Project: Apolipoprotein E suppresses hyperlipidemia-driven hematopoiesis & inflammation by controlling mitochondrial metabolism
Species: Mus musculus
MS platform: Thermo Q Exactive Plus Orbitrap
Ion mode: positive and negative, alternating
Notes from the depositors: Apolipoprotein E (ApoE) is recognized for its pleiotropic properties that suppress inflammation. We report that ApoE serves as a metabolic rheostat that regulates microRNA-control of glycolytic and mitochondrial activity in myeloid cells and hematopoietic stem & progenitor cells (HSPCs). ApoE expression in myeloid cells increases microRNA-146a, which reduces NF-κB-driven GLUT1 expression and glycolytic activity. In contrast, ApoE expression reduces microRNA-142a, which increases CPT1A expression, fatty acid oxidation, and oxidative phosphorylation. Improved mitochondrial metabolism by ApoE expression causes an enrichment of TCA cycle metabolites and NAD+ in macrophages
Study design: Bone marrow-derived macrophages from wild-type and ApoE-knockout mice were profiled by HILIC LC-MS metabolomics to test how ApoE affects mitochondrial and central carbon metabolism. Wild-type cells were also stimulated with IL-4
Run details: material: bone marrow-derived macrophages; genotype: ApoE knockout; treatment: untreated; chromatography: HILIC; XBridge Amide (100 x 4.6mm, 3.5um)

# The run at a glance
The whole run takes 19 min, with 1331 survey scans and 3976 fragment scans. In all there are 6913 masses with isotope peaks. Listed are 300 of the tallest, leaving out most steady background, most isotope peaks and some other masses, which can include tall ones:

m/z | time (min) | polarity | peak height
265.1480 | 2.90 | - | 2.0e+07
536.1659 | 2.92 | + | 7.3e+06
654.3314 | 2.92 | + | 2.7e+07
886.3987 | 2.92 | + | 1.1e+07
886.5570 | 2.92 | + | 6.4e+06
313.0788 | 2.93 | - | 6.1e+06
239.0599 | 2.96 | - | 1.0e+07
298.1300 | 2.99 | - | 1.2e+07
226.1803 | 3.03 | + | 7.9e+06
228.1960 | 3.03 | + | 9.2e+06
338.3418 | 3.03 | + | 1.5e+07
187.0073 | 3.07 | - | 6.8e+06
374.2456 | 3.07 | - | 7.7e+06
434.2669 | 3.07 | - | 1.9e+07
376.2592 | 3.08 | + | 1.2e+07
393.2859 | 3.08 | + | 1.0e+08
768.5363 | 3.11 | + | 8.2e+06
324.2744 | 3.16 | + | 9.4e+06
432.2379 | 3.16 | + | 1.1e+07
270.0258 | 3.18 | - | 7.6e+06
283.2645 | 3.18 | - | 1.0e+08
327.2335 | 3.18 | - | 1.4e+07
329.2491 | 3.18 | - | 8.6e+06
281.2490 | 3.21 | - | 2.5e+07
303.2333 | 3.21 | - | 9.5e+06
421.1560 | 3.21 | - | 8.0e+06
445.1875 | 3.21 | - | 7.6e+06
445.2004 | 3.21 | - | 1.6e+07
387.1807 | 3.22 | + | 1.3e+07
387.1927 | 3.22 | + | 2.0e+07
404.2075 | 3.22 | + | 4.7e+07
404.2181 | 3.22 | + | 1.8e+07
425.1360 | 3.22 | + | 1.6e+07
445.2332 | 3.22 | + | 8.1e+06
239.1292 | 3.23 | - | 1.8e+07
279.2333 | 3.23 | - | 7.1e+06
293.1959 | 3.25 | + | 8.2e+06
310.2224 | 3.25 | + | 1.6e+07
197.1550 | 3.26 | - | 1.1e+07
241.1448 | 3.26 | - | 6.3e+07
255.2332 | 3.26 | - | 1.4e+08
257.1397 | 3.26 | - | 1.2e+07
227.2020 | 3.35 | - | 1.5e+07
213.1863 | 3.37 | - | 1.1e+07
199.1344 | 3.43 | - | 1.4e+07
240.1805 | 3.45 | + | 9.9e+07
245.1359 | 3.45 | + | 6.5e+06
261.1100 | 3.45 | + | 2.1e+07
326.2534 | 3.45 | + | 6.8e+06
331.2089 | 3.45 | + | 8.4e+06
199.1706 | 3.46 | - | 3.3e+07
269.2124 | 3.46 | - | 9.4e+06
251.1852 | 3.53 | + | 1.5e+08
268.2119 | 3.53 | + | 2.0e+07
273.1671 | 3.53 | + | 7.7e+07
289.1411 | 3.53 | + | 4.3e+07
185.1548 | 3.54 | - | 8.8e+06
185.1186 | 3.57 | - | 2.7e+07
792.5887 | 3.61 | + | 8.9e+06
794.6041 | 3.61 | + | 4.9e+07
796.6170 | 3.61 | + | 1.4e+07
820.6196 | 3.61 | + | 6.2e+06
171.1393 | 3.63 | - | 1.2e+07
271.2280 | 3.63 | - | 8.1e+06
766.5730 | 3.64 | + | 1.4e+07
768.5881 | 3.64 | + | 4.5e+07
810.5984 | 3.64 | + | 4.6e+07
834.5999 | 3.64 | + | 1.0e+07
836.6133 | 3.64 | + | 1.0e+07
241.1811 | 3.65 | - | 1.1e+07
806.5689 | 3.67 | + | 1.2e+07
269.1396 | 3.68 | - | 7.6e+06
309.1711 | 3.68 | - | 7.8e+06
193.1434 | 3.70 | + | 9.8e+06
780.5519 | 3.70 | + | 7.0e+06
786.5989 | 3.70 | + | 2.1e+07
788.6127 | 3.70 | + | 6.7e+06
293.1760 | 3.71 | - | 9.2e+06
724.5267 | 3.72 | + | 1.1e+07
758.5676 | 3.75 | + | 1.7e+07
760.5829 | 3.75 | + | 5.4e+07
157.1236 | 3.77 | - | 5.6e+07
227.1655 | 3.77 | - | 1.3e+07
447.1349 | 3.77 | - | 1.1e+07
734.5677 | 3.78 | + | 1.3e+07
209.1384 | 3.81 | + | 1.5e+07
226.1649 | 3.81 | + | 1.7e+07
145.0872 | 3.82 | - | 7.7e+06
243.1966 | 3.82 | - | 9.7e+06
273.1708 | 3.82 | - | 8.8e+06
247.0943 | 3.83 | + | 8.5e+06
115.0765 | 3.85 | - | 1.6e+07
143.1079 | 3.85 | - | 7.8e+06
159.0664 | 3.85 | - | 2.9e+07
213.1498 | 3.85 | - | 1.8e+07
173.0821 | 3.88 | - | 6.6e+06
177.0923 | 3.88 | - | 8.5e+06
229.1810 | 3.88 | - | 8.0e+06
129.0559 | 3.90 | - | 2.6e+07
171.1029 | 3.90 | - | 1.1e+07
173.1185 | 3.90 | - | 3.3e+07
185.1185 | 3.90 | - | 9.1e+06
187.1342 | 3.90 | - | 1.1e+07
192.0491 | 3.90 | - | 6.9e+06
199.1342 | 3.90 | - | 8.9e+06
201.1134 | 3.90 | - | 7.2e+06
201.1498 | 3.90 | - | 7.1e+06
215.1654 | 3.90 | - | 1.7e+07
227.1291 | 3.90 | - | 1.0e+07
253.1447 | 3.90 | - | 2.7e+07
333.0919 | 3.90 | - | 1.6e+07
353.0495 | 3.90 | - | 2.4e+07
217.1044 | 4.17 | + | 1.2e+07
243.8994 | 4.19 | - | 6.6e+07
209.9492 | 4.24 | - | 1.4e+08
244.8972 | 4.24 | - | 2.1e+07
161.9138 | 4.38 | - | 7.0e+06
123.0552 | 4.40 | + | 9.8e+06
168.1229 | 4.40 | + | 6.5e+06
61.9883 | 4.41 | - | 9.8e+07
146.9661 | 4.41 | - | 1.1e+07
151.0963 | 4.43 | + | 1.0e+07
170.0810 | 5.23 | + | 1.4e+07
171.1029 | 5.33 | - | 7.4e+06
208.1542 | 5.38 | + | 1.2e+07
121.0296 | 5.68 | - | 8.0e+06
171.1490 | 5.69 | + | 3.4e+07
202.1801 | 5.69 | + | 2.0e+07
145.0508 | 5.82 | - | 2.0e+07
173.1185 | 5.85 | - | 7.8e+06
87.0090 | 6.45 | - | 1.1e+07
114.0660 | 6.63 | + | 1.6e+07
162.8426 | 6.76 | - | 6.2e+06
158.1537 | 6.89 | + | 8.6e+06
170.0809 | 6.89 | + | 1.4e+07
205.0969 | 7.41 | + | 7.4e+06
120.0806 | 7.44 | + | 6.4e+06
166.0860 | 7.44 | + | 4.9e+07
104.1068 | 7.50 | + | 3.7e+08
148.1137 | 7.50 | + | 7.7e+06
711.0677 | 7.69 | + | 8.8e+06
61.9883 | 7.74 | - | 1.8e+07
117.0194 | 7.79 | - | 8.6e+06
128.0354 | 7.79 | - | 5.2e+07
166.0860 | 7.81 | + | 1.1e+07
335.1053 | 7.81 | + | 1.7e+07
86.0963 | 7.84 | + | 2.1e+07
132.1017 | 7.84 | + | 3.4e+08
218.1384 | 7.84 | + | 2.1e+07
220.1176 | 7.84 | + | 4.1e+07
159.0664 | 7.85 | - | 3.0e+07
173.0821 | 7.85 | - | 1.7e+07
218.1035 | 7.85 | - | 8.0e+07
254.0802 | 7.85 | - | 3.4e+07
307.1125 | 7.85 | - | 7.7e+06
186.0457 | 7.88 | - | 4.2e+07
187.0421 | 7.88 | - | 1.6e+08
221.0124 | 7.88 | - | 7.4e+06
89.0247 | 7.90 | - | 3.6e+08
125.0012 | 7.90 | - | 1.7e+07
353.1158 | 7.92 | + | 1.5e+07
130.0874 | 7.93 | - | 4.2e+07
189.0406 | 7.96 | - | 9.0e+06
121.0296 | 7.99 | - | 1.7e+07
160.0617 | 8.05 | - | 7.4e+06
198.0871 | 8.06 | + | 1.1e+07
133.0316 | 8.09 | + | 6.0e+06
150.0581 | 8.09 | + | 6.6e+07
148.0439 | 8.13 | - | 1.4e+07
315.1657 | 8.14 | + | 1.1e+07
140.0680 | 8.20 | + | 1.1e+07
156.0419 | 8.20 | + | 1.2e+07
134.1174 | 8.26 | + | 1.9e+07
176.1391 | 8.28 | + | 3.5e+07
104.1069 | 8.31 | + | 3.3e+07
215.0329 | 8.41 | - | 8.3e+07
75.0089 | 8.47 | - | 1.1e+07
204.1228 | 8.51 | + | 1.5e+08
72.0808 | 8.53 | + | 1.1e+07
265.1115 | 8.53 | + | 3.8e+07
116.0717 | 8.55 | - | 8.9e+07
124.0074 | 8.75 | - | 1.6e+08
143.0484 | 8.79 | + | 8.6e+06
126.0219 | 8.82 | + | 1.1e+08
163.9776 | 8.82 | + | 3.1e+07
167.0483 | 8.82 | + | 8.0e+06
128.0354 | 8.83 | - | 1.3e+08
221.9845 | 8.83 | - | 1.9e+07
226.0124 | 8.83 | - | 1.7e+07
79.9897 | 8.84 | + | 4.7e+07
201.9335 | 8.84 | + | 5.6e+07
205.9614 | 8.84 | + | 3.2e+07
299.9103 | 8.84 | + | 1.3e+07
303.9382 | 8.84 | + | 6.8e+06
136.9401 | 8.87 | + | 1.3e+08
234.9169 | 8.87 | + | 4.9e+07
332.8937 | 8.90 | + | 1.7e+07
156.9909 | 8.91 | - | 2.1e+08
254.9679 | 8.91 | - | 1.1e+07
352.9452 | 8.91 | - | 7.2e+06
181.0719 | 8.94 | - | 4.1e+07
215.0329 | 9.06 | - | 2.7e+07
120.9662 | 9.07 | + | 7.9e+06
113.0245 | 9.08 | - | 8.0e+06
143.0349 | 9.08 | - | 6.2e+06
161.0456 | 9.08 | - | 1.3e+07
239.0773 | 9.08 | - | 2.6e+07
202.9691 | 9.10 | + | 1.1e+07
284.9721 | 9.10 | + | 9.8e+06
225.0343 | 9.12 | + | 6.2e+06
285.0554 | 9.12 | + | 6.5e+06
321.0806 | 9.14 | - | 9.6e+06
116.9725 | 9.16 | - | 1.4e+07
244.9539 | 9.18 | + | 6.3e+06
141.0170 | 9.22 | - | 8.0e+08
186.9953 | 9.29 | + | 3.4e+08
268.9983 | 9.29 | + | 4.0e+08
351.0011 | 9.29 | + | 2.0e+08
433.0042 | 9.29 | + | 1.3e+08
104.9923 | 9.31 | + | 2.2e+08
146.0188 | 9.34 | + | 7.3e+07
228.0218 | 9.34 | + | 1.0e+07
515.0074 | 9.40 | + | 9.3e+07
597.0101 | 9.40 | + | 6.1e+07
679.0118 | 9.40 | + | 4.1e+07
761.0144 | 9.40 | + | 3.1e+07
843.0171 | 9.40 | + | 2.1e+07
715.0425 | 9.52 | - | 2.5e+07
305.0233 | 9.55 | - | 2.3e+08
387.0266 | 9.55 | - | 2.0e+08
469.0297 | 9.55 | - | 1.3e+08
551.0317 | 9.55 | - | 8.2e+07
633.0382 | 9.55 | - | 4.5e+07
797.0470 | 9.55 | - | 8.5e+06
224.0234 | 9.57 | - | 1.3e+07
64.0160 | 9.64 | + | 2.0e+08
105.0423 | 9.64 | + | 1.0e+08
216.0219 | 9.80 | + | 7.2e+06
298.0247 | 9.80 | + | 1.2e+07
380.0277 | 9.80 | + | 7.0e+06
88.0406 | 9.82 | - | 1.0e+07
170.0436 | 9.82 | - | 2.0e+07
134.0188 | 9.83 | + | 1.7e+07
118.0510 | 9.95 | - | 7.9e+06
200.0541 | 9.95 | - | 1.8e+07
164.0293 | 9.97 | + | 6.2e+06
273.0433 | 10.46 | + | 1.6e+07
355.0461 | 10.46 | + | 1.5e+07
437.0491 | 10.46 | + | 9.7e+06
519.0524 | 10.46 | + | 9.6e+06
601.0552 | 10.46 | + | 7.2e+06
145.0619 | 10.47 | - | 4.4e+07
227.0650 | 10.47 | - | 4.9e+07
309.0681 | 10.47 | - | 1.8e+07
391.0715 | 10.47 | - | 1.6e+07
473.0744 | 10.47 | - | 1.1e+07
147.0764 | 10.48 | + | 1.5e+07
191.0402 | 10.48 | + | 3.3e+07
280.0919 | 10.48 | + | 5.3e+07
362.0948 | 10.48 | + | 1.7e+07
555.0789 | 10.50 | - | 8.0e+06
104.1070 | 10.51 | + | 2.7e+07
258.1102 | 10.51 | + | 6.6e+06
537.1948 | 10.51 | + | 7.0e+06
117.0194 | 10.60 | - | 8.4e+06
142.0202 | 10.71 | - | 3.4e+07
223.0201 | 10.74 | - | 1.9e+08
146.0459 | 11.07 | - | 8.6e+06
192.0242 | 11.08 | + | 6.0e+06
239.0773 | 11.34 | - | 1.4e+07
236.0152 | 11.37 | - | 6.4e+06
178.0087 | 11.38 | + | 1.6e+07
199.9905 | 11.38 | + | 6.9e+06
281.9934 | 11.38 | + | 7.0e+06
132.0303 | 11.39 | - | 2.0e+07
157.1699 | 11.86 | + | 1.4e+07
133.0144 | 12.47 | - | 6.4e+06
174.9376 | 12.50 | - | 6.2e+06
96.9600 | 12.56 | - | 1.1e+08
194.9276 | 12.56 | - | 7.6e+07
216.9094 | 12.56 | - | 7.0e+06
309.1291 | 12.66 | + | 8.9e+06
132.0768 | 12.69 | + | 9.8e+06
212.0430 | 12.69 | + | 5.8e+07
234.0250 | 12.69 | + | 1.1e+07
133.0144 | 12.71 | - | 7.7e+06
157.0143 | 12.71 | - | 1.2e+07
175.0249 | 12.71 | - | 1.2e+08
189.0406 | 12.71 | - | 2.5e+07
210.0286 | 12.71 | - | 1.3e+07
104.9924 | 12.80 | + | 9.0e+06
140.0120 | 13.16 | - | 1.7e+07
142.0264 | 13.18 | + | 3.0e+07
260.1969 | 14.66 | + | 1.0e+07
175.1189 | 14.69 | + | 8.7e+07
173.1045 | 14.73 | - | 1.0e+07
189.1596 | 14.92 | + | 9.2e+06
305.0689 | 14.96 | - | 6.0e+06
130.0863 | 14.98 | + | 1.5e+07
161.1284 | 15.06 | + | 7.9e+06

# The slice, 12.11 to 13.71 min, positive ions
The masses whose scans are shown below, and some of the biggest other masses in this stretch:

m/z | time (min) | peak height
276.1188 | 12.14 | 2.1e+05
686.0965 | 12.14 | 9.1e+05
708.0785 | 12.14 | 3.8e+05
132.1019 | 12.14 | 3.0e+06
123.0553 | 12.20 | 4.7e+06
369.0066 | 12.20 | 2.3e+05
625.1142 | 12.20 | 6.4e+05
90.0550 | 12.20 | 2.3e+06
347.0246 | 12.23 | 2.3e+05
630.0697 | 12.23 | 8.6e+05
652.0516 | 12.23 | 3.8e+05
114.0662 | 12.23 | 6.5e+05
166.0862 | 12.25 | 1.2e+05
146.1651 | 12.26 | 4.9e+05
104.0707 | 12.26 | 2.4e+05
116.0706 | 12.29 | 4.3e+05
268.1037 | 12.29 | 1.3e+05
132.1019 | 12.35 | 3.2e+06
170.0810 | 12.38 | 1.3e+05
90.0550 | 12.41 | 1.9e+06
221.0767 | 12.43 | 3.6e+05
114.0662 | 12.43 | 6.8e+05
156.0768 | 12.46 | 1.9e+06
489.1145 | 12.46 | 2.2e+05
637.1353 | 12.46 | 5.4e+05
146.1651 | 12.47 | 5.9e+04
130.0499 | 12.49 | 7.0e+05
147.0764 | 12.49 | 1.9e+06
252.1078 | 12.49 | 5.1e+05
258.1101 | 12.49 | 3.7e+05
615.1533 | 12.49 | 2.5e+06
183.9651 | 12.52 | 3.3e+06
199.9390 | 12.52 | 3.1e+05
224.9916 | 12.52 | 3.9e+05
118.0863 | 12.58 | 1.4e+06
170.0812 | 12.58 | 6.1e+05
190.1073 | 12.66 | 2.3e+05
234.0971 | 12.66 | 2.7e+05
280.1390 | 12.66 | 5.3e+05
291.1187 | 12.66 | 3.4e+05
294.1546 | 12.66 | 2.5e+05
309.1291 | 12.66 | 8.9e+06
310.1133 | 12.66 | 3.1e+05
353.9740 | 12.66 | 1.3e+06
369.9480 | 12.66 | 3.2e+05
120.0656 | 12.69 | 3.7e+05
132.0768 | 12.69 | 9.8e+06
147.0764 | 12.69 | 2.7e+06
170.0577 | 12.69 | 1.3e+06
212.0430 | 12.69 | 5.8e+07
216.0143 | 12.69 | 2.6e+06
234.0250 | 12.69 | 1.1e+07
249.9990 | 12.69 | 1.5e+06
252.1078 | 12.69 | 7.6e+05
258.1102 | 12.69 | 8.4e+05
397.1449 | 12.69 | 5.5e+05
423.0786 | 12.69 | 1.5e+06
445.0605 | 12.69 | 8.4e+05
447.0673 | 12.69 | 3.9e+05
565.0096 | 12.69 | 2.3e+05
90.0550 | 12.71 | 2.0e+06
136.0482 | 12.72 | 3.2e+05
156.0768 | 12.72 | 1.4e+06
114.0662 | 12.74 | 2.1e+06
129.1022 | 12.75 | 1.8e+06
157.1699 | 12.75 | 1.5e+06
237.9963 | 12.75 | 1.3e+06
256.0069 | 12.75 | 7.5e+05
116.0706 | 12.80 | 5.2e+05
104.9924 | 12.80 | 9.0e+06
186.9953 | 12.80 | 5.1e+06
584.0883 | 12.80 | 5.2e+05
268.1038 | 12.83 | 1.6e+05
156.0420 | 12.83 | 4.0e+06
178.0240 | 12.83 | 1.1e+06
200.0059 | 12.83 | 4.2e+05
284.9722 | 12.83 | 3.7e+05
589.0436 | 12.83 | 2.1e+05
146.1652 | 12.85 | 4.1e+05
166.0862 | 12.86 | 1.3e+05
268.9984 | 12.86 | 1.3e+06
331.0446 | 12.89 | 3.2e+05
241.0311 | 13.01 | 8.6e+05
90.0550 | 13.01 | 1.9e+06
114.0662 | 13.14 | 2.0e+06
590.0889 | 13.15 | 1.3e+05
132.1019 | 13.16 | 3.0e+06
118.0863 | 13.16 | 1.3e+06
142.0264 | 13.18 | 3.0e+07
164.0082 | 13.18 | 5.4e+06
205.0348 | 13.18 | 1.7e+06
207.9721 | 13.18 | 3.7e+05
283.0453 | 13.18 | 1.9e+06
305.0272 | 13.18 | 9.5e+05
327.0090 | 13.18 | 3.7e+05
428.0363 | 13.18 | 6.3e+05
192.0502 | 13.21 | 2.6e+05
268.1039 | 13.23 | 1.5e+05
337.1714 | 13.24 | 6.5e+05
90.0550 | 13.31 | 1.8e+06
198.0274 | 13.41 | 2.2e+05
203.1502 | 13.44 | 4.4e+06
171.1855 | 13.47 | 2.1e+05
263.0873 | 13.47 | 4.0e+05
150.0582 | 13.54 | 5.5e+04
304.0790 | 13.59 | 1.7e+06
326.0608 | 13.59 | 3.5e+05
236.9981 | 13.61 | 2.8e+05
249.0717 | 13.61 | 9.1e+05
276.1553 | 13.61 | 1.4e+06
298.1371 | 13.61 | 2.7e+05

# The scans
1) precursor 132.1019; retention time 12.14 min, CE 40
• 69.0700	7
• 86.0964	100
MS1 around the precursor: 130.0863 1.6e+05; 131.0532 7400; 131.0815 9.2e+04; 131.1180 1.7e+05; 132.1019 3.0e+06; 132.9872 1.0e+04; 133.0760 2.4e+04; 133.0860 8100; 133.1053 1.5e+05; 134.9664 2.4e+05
Neutral losses: CH2O2 to 86.0964. [M+H]+ of C6H13NO2; a weak lead is Isoleucine, CCC(C)C(N)C(=O)O or something close to it.
Chance of each structure for C6H13NO2 [M+H]+: Isoleucine, CCC(C)C(N)C(=O)O, p=0.26; Leucine, CC(C)CC(N)C(=O)O, p=0.09; Norleucine, CCCCC(N)C(=O)O, p=0.03; other, p=0.62

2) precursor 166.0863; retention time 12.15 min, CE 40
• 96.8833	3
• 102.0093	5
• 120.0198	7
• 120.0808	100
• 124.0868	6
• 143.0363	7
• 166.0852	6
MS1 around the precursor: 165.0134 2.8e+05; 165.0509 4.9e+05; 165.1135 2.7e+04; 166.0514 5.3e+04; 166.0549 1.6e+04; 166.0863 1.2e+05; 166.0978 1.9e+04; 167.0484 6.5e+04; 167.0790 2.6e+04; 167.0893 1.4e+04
Neutral losses: CH2O2 to 120.0808. [M+H]+ of C9H11NO2; best candidate, uncertain: Phenylalanine, NC(Cc1ccccc1)C(=O)O. The spectrum may be mixed.
Chance of each structure for C9H11NO2 [M+H]+: Phenylalanine, NC(Cc1ccccc1)C(=O)O, p=0.59; other, p=0.41

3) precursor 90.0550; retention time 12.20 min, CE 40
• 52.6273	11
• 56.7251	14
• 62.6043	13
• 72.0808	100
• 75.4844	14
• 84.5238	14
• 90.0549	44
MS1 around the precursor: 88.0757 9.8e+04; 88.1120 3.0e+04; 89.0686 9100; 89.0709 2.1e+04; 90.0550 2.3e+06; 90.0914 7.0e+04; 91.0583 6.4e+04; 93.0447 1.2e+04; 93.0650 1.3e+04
The ion is C3H8NO2+. A better scan would help confirm this. Some main peaks are unassigned, so the spectrum may be mixed.

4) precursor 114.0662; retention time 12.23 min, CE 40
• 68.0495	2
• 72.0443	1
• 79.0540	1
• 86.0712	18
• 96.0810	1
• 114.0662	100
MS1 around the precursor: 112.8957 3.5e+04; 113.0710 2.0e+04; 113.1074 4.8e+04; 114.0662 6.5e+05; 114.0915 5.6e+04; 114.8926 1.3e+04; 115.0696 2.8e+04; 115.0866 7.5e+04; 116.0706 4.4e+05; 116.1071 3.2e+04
Neutral losses: CO to 86.0712. Ion C4H8N3O+, likely [M+H]+ of C4H7N3O; structure open.
Chance of each structure for C4H7N3O [M+H]+: Creatinine, Cn1cc(O)nc1N, p=0.28; other, p=0.72

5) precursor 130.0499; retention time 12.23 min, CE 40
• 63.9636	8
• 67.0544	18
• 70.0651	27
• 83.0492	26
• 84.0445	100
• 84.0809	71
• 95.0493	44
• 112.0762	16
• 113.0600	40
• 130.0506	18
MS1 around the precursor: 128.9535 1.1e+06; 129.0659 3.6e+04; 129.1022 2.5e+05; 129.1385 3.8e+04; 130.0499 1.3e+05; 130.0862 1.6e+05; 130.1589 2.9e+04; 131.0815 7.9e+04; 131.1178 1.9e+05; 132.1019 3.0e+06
Neutral losses: CH2O2 to 84.0445. The ion is C5H8NO3+. A better scan would help confirm this. The spectrum may be mixed.

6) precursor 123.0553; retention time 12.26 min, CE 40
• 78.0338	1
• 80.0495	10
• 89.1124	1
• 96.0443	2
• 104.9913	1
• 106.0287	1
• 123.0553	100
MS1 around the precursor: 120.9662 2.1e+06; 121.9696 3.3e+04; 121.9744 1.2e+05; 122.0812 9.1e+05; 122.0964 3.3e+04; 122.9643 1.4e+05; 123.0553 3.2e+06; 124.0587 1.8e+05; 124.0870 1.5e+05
Neutral losses: HCN to 96.0443, HNCO to 80.0495, CH3NO to 78.0338. Likely Nicotinamide, NC(=O)c1cccnc1 or a close isomer (C6H6N2O, [M+H]+).
Chance of each structure for C6H6N2O [M+H]+: Nicotinamide, NC(=O)c1cccnc1, p=0.46; other, p=0.54

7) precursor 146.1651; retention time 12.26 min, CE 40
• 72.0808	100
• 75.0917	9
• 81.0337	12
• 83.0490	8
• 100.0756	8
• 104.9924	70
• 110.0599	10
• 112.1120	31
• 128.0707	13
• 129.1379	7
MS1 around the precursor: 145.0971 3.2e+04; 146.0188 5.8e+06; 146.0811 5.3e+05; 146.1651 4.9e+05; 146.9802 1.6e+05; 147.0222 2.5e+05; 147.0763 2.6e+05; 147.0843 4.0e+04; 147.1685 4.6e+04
The ion is C7H20N3+. A better scan would help confirm this. Some main peaks are unassigned, so the spectrum may be mixed. The spectrum may be mixed.

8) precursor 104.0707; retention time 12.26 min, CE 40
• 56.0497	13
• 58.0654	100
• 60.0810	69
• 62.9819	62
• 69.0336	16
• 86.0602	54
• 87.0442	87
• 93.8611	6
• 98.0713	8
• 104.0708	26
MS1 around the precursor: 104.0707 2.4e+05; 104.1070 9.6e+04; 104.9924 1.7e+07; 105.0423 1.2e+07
Neutral losses: NH3 to 87.0442, H2O to 86.0602, CO2 to 60.0810, CH2O2 to 58.0654. Ion C4H10NO2+, likely [M+H]+ of C4H9NO2; structure open. A better scan would help confirm this.

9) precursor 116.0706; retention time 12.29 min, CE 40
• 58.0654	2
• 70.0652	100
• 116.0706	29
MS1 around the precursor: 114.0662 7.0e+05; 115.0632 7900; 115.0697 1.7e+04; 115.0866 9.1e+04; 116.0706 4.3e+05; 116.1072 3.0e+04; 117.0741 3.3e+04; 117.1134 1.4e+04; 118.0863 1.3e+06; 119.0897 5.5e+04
Neutral losses: CH2O2 to 70.0652. Ion C5H10NO2+, likely [M+H]+ of C5H9NO2; structure open. Class: Carboxylic acids and derivatives.
Chance of each structure for C5H9NO2 [M+H]+: Proline, O=C(O)C1CCCN1, p=0.36; Allylglycine, C=CCC(N)C(=O)O, p=0.03; other, p=0.61

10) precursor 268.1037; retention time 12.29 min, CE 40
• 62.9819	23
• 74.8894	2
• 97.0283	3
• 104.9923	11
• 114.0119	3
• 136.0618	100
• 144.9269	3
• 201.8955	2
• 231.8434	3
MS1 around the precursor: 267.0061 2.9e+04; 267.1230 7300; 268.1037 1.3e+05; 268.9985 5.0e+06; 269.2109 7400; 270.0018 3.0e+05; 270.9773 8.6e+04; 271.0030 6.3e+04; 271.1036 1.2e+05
Neutral losses: C5H8O4 to 136.0618. The ion is C10H14N5O4+. A better scan would help confirm this.
Chance of each structure for C10H13N5O4 [M+H]+: Adenosine, Nc1ncnc2c1ncn2C1OC(CO)C(O)C1O, p=0.25; 2-(hydroxymethyl)-5-(2-imino-1H-purin-9-yl)oxolane-3,4-diol, N=c1nc2c(c[nH]1)ncn2C1OC(CO)C(O)C1O, p=0.05; other, p=0.70

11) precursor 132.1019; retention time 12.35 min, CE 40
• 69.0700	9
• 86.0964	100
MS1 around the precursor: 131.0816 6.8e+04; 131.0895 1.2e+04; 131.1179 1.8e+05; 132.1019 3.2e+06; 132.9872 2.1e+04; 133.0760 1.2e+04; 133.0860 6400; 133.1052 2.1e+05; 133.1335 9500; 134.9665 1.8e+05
Neutral losses: CH2O2 to 86.0964. [M+H]+ of C6H13NO2; a weak lead is Isoleucine, CCC(C)C(N)C(=O)O or something close to it. Class: Carboxylic acids and derivatives.
Chance of each structure for C6H13NO2 [M+H]+: Isoleucine, CCC(C)C(N)C(=O)O, p=0.26; Leucine, CC(C)CC(N)C(=O)O, p=0.09; Norleucine, CCCCC(N)C(=O)O, p=0.03; other, p=0.62

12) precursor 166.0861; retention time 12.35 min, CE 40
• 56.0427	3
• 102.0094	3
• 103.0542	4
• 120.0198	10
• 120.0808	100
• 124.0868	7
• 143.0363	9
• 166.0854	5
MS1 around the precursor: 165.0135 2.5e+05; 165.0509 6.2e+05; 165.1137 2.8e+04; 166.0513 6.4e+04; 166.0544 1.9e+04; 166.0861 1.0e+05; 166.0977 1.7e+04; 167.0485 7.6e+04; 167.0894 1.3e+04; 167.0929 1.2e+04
Neutral losses: CH2O2 to 120.0808. [M+H]+ of C9H11NO2; best candidate, uncertain: Phenylalanine, NC(Cc1ccccc1)C(=O)O. Class: Carboxylic acids and derivatives. The spectrum may be mixed.
Chance of each structure for C9H11NO2 [M+H]+: Phenylalanine, NC(Cc1ccccc1)C(=O)O, p=0.59; other, p=0.41

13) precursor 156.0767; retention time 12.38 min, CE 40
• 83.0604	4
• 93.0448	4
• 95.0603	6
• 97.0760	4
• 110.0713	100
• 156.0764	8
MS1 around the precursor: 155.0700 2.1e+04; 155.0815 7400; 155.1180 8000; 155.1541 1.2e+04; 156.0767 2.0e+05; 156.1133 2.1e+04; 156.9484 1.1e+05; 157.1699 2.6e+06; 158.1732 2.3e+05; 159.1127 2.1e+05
Neutral losses: CH2O2 to 110.0713. Likely histidine, NC(Cc1c[nH]cn1)C(=O)O (C6H9N3O2, [M+H]+).
Chance of each structure for C6H9N3O2 [M+H]+: histidine, NC(Cc1c[nH]cn1)C(=O)O, p=0.75; other, p=0.25

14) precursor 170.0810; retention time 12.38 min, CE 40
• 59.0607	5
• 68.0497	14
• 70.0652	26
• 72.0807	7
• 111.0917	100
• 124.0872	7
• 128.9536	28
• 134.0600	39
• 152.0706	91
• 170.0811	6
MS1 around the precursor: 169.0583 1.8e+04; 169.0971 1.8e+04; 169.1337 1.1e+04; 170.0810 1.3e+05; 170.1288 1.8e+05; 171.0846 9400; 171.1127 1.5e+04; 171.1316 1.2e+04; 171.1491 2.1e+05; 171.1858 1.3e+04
Neutral losses: H2O to 152.0706, 2 H2O to 134.0600. The ion is C8H12NO3+. The spectrum may be mixed.

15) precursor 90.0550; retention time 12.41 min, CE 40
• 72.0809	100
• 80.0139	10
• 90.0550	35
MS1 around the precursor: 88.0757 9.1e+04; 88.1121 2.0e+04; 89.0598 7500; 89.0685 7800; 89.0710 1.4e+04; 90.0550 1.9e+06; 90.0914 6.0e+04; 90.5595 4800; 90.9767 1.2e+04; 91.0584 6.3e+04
Ion formula probably C3H8NO2+. May be an in-source fragment. Some main peaks are unassigned, so the spectrum may be mixed.

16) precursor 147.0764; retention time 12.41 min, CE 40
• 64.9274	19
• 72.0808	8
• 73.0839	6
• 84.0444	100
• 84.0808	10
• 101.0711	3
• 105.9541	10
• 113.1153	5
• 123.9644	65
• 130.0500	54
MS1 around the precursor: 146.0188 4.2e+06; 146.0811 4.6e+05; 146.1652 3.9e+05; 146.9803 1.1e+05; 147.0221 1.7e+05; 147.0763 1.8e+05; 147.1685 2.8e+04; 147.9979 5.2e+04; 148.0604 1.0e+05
Neutral losses: NH3 to 130.0500. Likely Glutamine, NC(=O)CCC(N)C(=O)O (C5H10N2O3, [M+H]+). A better scan would help confirm this. The spectrum may be mixed.
Chance of each structure for C5H10N2O3 [M+H]+: Glutamine, NC(=O)CCC(N)C(=O)O, p=0.82; other, p=0.18

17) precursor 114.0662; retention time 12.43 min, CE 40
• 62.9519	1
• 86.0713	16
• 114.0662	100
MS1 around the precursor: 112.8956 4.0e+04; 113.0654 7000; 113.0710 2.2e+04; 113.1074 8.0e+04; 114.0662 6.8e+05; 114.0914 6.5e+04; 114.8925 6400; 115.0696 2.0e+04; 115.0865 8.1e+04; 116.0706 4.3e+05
Neutral losses: CO to 86.0713. Ion C4H8N3O+, likely [M+H]+ of C4H7N3O; structure open. A better scan would help confirm this.
Chance of each structure for C4H7N3O [M+H]+: Creatinine, CN1CC(=O)NC1=N, p=0.25; other, p=0.75

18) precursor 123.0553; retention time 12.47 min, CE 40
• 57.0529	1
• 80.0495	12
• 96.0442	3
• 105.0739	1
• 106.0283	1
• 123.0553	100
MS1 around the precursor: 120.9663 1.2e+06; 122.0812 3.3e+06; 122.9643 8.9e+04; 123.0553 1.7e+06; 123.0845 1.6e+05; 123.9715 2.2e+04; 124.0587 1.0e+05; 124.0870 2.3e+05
Neutral losses: HCN to 96.0442, HNCO to 80.0495. [M+H]+ of C6H6N2O; a weak lead is Nicotinamide, NC(=O)c1cccnc1 or something close to it. Class: Pyridines and derivatives.
Chance of each structure for C6H6N2O [M+H]+: Nicotinamide, NC(=O)c1cccnc1, p=0.45; Isonicotinamide, NC(=O)c1ccncc1, p=0.03; other, p=0.52

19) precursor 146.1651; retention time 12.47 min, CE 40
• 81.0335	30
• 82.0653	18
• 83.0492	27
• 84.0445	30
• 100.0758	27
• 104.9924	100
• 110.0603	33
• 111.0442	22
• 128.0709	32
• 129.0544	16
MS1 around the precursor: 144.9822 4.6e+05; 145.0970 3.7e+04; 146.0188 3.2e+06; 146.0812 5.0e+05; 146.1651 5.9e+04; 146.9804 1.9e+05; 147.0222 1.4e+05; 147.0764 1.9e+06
Ion formula probably C7H20N3+. Some main peaks are unassigned, so the spectrum may be mixed. The spectrum may be mixed.

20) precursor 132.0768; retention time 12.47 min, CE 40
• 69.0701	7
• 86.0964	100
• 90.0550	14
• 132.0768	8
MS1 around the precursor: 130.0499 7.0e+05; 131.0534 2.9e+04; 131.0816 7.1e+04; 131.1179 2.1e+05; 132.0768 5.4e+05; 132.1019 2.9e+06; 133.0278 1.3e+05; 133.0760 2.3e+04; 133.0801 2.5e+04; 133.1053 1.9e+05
The ion is C4H10N3O2+. Some main peaks are unassigned, so the spectrum may be mixed. The spectrum may be mixed.

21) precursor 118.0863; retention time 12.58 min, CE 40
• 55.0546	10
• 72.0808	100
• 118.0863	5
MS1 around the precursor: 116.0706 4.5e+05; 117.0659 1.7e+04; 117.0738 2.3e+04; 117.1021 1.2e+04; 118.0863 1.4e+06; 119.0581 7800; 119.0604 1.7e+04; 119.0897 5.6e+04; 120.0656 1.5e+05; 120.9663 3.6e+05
Neutral losses: CH2O2 to 72.0808. The ion is C5H12NO2+.

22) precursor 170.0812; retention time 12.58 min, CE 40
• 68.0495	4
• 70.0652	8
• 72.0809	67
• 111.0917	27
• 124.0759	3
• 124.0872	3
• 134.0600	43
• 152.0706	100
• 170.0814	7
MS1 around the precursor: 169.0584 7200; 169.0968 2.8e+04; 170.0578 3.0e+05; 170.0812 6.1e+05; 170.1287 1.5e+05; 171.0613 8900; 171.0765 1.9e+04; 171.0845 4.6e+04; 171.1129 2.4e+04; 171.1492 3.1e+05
Neutral losses: H2O to 152.0706, 2 H2O to 134.0600. Likely pyridoxine, Cc1ncc(CO)c(CO)c1O or a close isomer (C8H11NO3, [M+H]+).
Chance of each structure for C8H11NO3 [M+H]+: pyridoxine, Cc1ncc(CO)c(CO)c1O, p=0.48; other, p=0.52

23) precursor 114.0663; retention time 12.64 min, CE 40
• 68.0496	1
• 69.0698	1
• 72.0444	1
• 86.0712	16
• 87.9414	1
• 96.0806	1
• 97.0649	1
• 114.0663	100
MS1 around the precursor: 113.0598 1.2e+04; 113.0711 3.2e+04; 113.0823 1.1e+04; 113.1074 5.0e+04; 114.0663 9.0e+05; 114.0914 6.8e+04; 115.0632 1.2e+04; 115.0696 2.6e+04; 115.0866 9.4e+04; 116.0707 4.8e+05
Neutral losses: CO to 86.0712. [M+H]+ of C4H7N3O; a weak lead is Creatinine, CN1CC(=O)NC1=N or something close to it.
Chance of each structure: Creatinine, CN1CC(=O)NC1=N as [M+H]+, p=0.26; Creatine, CN(CC(=O)O)C(=N)N as [M+H-H2O]+, p=0.07; other, p=0.67

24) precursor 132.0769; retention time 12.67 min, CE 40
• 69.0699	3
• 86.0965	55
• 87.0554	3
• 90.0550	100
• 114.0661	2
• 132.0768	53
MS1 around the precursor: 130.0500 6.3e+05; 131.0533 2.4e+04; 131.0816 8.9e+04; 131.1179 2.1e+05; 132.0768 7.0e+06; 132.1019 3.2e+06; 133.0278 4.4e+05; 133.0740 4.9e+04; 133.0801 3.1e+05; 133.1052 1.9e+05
[M+H]+ of C4H9N3O2; best candidate, uncertain: Creatine, CN(CC(=O)O)C(=N)N.
Chance of each structure for C4H9N3O2 [M+H]+: Creatine, CN(CC(=O)O)C(=N)N, p=0.59; other, p=0.41

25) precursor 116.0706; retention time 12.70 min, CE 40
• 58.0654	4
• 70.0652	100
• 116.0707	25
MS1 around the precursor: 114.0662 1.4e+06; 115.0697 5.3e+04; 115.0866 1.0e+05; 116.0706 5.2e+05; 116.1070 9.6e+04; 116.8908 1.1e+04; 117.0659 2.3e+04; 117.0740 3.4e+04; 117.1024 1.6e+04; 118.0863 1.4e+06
Neutral losses: CH2O2 to 70.0652. [M+H]+ of C5H9NO2; best candidate, uncertain: Proline, O=C(O)C1CCCN1.
Chance of each structure for C5H9NO2 [M+H]+: Proline, O=C(O)C1CCCN1, p=0.52; other, p=0.48

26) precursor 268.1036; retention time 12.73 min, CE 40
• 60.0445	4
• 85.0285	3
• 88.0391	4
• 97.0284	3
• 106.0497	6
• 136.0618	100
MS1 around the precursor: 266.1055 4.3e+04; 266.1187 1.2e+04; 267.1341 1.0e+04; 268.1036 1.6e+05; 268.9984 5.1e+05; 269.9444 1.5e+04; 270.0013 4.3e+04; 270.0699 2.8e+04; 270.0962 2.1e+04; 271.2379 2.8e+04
Neutral losses: C5H8O4 to 136.0618. Likely Adenosine, Nc1ncnc2c1ncn2C1OC(CO)C(O)C1O (C10H13N5O4, [M+H]+).
Chance of each structure for C10H13N5O4 [M+H]+: Adenosine, Nc1ncnc2c1ncn2C1OC(CO)C(O)C1O, p=0.80; other, p=0.20

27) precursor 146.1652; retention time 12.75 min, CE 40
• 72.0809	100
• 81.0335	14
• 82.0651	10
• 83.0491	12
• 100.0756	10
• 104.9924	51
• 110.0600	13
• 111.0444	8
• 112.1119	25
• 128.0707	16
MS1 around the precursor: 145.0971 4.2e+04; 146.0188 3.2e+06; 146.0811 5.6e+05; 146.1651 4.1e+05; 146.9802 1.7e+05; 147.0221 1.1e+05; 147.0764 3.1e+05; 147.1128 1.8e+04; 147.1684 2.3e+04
The ion is C7H20N3+. A better scan would help confirm this. Some main peaks are unassigned, so the spectrum may be mixed. The spectrum may be mixed.

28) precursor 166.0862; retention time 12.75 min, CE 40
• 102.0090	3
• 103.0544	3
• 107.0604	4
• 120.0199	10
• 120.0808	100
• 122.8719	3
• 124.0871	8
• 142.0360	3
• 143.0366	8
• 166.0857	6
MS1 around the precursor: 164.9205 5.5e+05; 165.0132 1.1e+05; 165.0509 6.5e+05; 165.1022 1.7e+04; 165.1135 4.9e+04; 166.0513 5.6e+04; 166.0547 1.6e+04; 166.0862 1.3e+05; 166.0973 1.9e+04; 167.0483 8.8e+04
Neutral losses: CH2O2 to 120.0808. [M+H]+ of C9H11NO2; best candidate, uncertain: Phenylalanine, NC(Cc1ccccc1)C(=O)O. The spectrum may be mixed.
Chance of each structure for C9H11NO2 [M+H]+: Phenylalanine, NC(Cc1ccccc1)C(=O)O, p=0.59; other, p=0.41

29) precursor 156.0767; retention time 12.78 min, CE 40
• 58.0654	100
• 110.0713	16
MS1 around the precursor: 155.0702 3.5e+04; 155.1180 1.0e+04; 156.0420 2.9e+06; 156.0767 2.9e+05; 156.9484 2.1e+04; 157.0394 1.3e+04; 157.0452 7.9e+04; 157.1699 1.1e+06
[M+H]+ of C6H9N3O2; best candidate, uncertain: histidine, NC(Cc1c[nH]cn1)C(=O)O. The spectrum may be mixed.
Chance of each structure for C6H9N3O2 [M+H]+: histidine, NC(Cc1c[nH]cn1)C(=O)O, p=0.51; other, p=0.49

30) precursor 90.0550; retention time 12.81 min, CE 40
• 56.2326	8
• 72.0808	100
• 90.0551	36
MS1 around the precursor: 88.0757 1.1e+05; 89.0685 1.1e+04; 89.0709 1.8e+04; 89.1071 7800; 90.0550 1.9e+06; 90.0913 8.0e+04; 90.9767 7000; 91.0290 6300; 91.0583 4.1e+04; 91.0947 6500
The ion is C3H8NO2+. A better scan would help confirm this. Some main peaks are unassigned, so the spectrum may be mixed.

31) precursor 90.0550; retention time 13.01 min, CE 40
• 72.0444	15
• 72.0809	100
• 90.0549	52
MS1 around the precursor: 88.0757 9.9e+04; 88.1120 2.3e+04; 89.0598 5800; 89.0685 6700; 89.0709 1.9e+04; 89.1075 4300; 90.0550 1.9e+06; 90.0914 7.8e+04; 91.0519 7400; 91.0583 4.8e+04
Neutral losses: H2O to 72.0444. The ion is C3H8NO2+.

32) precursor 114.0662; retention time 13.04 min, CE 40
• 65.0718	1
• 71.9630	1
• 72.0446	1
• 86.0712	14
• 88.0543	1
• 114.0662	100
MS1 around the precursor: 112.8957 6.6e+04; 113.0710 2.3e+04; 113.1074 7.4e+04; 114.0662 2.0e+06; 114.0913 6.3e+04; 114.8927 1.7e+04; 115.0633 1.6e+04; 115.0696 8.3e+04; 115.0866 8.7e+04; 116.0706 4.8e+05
Neutral losses: CO to 86.0712. Ion C4H8N3O+, likely [M+H]+ of C4H7N3O; structure open.
Chance of each structure for C4H7N3O [M+H]+: Creatinine, Cn1cc(O)nc1N, p=0.24; other, p=0.76

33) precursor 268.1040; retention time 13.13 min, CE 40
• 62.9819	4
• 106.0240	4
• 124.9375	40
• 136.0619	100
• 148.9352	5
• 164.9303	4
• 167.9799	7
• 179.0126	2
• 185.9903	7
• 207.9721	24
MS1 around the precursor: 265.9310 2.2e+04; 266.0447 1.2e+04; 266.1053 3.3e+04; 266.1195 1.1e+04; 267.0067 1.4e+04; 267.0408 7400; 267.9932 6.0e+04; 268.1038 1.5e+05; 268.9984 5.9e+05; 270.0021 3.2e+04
Neutral losses: C5H8O4 to 136.0619. The ion is C10H14N5O4+. A better scan would help confirm this.
Chance of each structure for C10H13N5O4 [M+H]+: Adenosine, Nc1ncnc2c1ncn2C1OC(CO)C(O)C1O, p=0.31; 2-(hydroxymethyl)-5-(2-imino-1H-purin-9-yl)oxolane-3,4-diol, N=c1nc2c(c[nH]1)ncn2C1OC(CO)C(O)C1O, p=0.04; other, p=0.65

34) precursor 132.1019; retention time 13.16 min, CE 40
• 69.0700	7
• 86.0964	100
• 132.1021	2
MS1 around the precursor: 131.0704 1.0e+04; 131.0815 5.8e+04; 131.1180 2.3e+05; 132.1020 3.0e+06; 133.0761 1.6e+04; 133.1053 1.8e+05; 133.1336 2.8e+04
Neutral losses: CH2O2 to 86.0964. [M+H]+ of C6H13NO2; a weak lead is Isoleucine, CCC(C)C(N)C(=O)O or something close to it.
Chance of each structure for C6H13NO2 [M+H]+: Isoleucine, CCC(C)C(N)C(=O)O, p=0.26; Leucine, CC(C)CC(N)C(=O)O, p=0.09; Norleucine, CCCCC(N)C(=O)O, p=0.03; other, p=0.62

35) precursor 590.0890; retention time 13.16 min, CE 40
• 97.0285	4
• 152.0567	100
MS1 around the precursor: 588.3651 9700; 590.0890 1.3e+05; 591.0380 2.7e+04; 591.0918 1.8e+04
Likely GDP-L-fucose, CC1OC(OP(=O)(O)OP(=O)(O)OCC2OC(n3cnc4c(=O)[nH]c(N)nc43)C(O)C2O)C(O)C(O)C1O or a close isomer (C16H25N5O15P2, [M+H]+). Class: Purine nucleotides.
Chance of each structure for C16H25N5O15P2 [M+H]+: GDP-L-fucose, CC1OC(OP(=O)(O)OP(=O)(O)OCC2OC(n3cnc4c(=O)[nH]c(N)nc43)C(O)C2O)C(O)C(O)C1O, p=0.41; CC1OC(OP(=O)(OCC2OC(n3cnc4c(=O)[nH]c(N)nc43)C(O)C2O)OP(=O)(O)O)C(O)C(O)C1O, p=0.04; Nc1nc2c(ncn2C2OC(COP(=O)(O)OP(=O)(O)OC3OC(CO)CC(O)C3O)C(O)C2O)c(=O)[nH]1, p=0.04; CC1(P(=O)(OCC2OC(n3cnc4c(=O)[nH]c(N)nc43)C(O)C2O)OP(=O)(O)O)OC(O)C(O)C(O)C1O, p=0.04; other, p=0.47

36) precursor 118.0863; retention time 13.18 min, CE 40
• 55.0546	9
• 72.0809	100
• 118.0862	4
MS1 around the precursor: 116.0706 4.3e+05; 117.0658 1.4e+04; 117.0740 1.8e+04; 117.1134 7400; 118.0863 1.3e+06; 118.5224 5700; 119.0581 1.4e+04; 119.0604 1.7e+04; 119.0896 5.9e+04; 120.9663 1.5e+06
Neutral losses: CH2O2 to 72.0809. The ion is C5H12NO2+. Class: Carboxylic acids and derivatives.

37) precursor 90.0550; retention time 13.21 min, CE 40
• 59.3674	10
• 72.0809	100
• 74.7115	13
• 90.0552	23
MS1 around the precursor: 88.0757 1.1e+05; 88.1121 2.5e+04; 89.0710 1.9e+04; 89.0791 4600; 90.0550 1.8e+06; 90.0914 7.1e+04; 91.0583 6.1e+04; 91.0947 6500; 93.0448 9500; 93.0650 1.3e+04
The ion is C3H8NO2+. A better scan would help confirm this. Some main peaks are unassigned, so the spectrum may be mixed.

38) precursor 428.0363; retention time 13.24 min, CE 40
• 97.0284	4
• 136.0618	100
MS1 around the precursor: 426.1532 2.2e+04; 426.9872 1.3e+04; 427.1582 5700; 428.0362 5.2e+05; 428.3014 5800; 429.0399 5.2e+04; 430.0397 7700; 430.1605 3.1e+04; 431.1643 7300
Likely Adenosine 5'-diphosphate, Nc1ncnc2c1ncn2C1OC(COP(=O)(O)OP(=O)(O)O)C(O)C1O (C10H15N5O10P2, [M+H]+).
Chance of each structure for C10H15N5O10P2 [M+H]+: Adenosine 5'-diphosphate, Nc1ncnc2c1ncn2C1OC(COP(=O)(O)OP(=O)(O)O)C(O)C1O, p=0.77; Adenosine 3',5'-diphosphate, Nc1ncnc2c1ncn2C1OC(COP(=O)(O)O)C(OP(=O)(O)O)C1O, p=0.05; other, p=0.18

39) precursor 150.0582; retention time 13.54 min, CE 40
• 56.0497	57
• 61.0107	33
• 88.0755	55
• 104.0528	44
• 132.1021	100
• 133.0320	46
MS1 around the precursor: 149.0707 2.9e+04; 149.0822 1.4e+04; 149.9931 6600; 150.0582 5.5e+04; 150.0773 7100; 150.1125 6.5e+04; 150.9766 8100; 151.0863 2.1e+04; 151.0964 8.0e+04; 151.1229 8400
Neutral losses: NH3 to 133.0320, CH2O2 to 104.0528. The ion is C5H12NO2S+. The spectrum may be mixed.

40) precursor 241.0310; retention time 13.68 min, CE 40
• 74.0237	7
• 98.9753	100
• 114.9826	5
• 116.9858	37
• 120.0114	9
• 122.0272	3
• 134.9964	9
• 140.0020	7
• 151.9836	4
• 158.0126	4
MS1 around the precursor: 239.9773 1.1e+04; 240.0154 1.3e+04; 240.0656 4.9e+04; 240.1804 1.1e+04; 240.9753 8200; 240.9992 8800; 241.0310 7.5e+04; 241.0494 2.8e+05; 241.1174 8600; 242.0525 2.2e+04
Best structure, with high confidence: Cystine, NC(CSSCC(N)C(=O)O)C(=O)O (C6H12N2O4S2, [M+H]+).
Chance of each structure for C6H12N2O4S2 [M+H]+: Cystine, NC(CSSCC(N)C(=O)O)C(=O)O, p=0.93; other, p=0.07

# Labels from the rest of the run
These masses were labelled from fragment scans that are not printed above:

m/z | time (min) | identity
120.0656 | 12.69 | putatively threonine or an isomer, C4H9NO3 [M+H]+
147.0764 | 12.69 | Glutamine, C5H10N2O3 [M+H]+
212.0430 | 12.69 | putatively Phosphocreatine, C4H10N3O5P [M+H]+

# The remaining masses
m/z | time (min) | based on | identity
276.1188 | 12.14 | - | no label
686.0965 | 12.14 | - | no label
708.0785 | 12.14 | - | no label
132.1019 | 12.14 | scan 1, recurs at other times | tentatively Isoleucine or an isomer, C6H13NO2 [M+H]+ (perhaps background, or a peak's tail)
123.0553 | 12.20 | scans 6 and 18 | likely Nicotinamide or an isomer, C6H6N2O [M+H]+
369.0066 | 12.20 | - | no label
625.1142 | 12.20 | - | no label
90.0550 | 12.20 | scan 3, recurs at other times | probably C3H8NO2+ (the spectrum may be mixed) (perhaps background, or a peak's tail)
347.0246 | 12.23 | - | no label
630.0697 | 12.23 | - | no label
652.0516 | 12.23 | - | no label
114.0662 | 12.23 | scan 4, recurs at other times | probably C4H7N3O [M+H]+ (perhaps background, or a peak's tail)
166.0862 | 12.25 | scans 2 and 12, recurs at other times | tentatively Phenylalanine, C9H11NO2 [M+H]+ (the spectrum may be mixed) (perhaps background, or a peak's tail)
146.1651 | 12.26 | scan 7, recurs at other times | probably C7H20N3+ (the spectrum may be mixed) (perhaps background, or a peak's tail)
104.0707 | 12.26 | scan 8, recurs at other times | probably C4H9NO2 [M+H]+ (perhaps background, or a peak's tail)
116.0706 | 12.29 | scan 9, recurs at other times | probably C5H9NO2 [M+H]+ (perhaps background, or a peak's tail)
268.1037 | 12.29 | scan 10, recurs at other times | probably C10H14N5O4+ (perhaps background, or a peak's tail)
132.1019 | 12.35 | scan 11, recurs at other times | tentatively Isoleucine or an isomer, C6H13NO2 [M+H]+ (perhaps background, or a peak's tail)
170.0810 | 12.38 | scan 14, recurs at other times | C8H12NO3+ (the spectrum may be mixed) (perhaps background, or a peak's tail)
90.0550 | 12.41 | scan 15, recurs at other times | tentatively C3H8NO2+ (the spectrum may be mixed) (perhaps background, or a peak's tail)
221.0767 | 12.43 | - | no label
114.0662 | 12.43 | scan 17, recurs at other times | probably C4H7N3O [M+H]+ (perhaps background, or a peak's tail)
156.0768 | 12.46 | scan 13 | likely histidine, C6H9N3O2 [M+H]+
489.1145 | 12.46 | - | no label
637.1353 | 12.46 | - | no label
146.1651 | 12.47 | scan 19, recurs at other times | tentatively C7H20N3+ (the spectrum may be mixed) (perhaps background, or a peak's tail)
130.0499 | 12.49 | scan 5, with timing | probably [M+H-NH3]+ of the molecule that gives 147.0764 (likely Glutamine)
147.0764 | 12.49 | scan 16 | likely Glutamine, C5H10N2O3 [M+H]+ (the spectrum may be mixed)
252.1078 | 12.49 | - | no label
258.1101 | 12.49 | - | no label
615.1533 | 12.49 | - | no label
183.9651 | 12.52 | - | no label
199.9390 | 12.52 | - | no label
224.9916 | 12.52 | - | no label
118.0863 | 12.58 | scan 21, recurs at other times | C5H12NO2+ (perhaps background, or a peak's tail)
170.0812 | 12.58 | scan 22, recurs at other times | likely pyridoxine or an isomer, C8H11NO3 [M+H]+ (perhaps background, or a peak's tail)
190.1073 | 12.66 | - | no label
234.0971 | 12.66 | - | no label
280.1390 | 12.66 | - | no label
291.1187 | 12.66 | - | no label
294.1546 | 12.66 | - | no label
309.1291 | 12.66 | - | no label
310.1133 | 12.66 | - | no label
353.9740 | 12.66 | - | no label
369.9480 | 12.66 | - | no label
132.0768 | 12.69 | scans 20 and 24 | tentatively Creatine, C4H9N3O2 [M+H]+
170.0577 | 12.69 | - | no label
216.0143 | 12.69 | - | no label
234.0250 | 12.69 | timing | probably [M+Na]+ of the molecule that gives 212.0430 (putatively Phosphocreatine)
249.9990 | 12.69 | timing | probably [M+K]+ of the molecule that gives 212.0430 (putatively Phosphocreatine)
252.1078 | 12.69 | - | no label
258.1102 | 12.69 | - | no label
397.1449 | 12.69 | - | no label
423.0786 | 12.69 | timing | probably [2M+H]+ of the molecule that gives 212.0430 (putatively Phosphocreatine)
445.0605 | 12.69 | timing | probably [2M+Na]+ of the molecule that gives 212.0430 (putatively Phosphocreatine)
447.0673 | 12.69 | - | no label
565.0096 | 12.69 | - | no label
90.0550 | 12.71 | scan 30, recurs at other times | probably C3H8NO2+ (the spectrum may be mixed) (perhaps background, or a peak's tail)
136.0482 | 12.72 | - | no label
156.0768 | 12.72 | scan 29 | tentatively histidine, C6H9N3O2 [M+H]+ (the spectrum may be mixed)
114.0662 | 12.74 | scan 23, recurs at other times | tentatively Creatinine or an isomer, C4H7N3O [M+H]+ (perhaps background, or a peak's tail)
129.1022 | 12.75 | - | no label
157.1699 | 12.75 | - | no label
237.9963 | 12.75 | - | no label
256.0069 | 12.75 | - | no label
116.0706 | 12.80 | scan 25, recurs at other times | tentatively Proline, C5H9NO2 [M+H]+ (perhaps background, or a peak's tail)
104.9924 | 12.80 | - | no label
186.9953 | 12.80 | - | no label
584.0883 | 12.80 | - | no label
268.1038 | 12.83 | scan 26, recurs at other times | likely Adenosine, C10H13N5O4 [M+H]+ (perhaps background, or a peak's tail)
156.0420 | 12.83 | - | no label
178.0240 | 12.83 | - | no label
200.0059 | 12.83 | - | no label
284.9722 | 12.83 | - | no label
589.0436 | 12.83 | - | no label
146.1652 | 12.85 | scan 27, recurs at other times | probably C7H20N3+ (the spectrum may be mixed) (perhaps background, or a peak's tail)
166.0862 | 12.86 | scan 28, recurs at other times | tentatively Phenylalanine, C9H11NO2 [M+H]+ (the spectrum may be mixed) (perhaps background, or a peak's tail)
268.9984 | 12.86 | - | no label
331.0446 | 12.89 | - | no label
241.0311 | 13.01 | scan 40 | Cystine, C6H12N2O4S2 [M+H]+
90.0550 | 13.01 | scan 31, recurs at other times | probably C3H8NO2+ (perhaps background, or a peak's tail)
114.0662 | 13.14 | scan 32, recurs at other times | probably C4H7N3O [M+H]+ (perhaps background, or a peak's tail)
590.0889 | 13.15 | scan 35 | likely GDP-L-fucose or an isomer, C16H25N5O15P2 [M+H]+
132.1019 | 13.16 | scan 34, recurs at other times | tentatively Isoleucine or an isomer, C6H13NO2 [M+H]+ (perhaps background, or a peak's tail)
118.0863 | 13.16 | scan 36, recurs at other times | C5H12NO2+ (perhaps background, or a peak's tail)
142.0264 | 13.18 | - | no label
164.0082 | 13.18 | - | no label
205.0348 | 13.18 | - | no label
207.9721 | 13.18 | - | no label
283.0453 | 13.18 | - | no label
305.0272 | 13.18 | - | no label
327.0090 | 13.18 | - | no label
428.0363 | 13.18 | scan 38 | likely Adenosine 5'-diphosphate, C10H15N5O10P2 [M+H]+
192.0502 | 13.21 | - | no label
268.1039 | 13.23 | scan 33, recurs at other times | probably C10H14N5O4+ (perhaps background, or a peak's tail)
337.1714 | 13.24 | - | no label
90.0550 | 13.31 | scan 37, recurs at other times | probably C3H8NO2+ (the spectrum may be mixed) (perhaps background, or a peak's tail)
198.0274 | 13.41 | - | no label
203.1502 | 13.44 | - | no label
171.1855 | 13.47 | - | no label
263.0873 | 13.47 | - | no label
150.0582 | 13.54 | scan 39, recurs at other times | C5H12NO2S+ (the spectrum may be mixed) (perhaps background, or a peak's tail)
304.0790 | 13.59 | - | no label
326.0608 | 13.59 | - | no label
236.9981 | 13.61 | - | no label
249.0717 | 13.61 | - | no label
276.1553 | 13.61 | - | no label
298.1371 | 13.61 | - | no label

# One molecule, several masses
- At 12.49 min, 2 masses probably come from one molecule, likely Glutamine (C5H10N2O3): 147.0764 [M+H]+ and 130.0499 [M+H-NH3]+.
- At 12.69 min, 5 masses probably come from one molecule, putatively Phosphocreatine (C4H10N3O5P): 212.0430 [M+H]+, 234.0250 [M+Na]+, 249.9990 [M+K]+, 423.0786 [2M+H]+ and 445.0605 [2M+Na]+.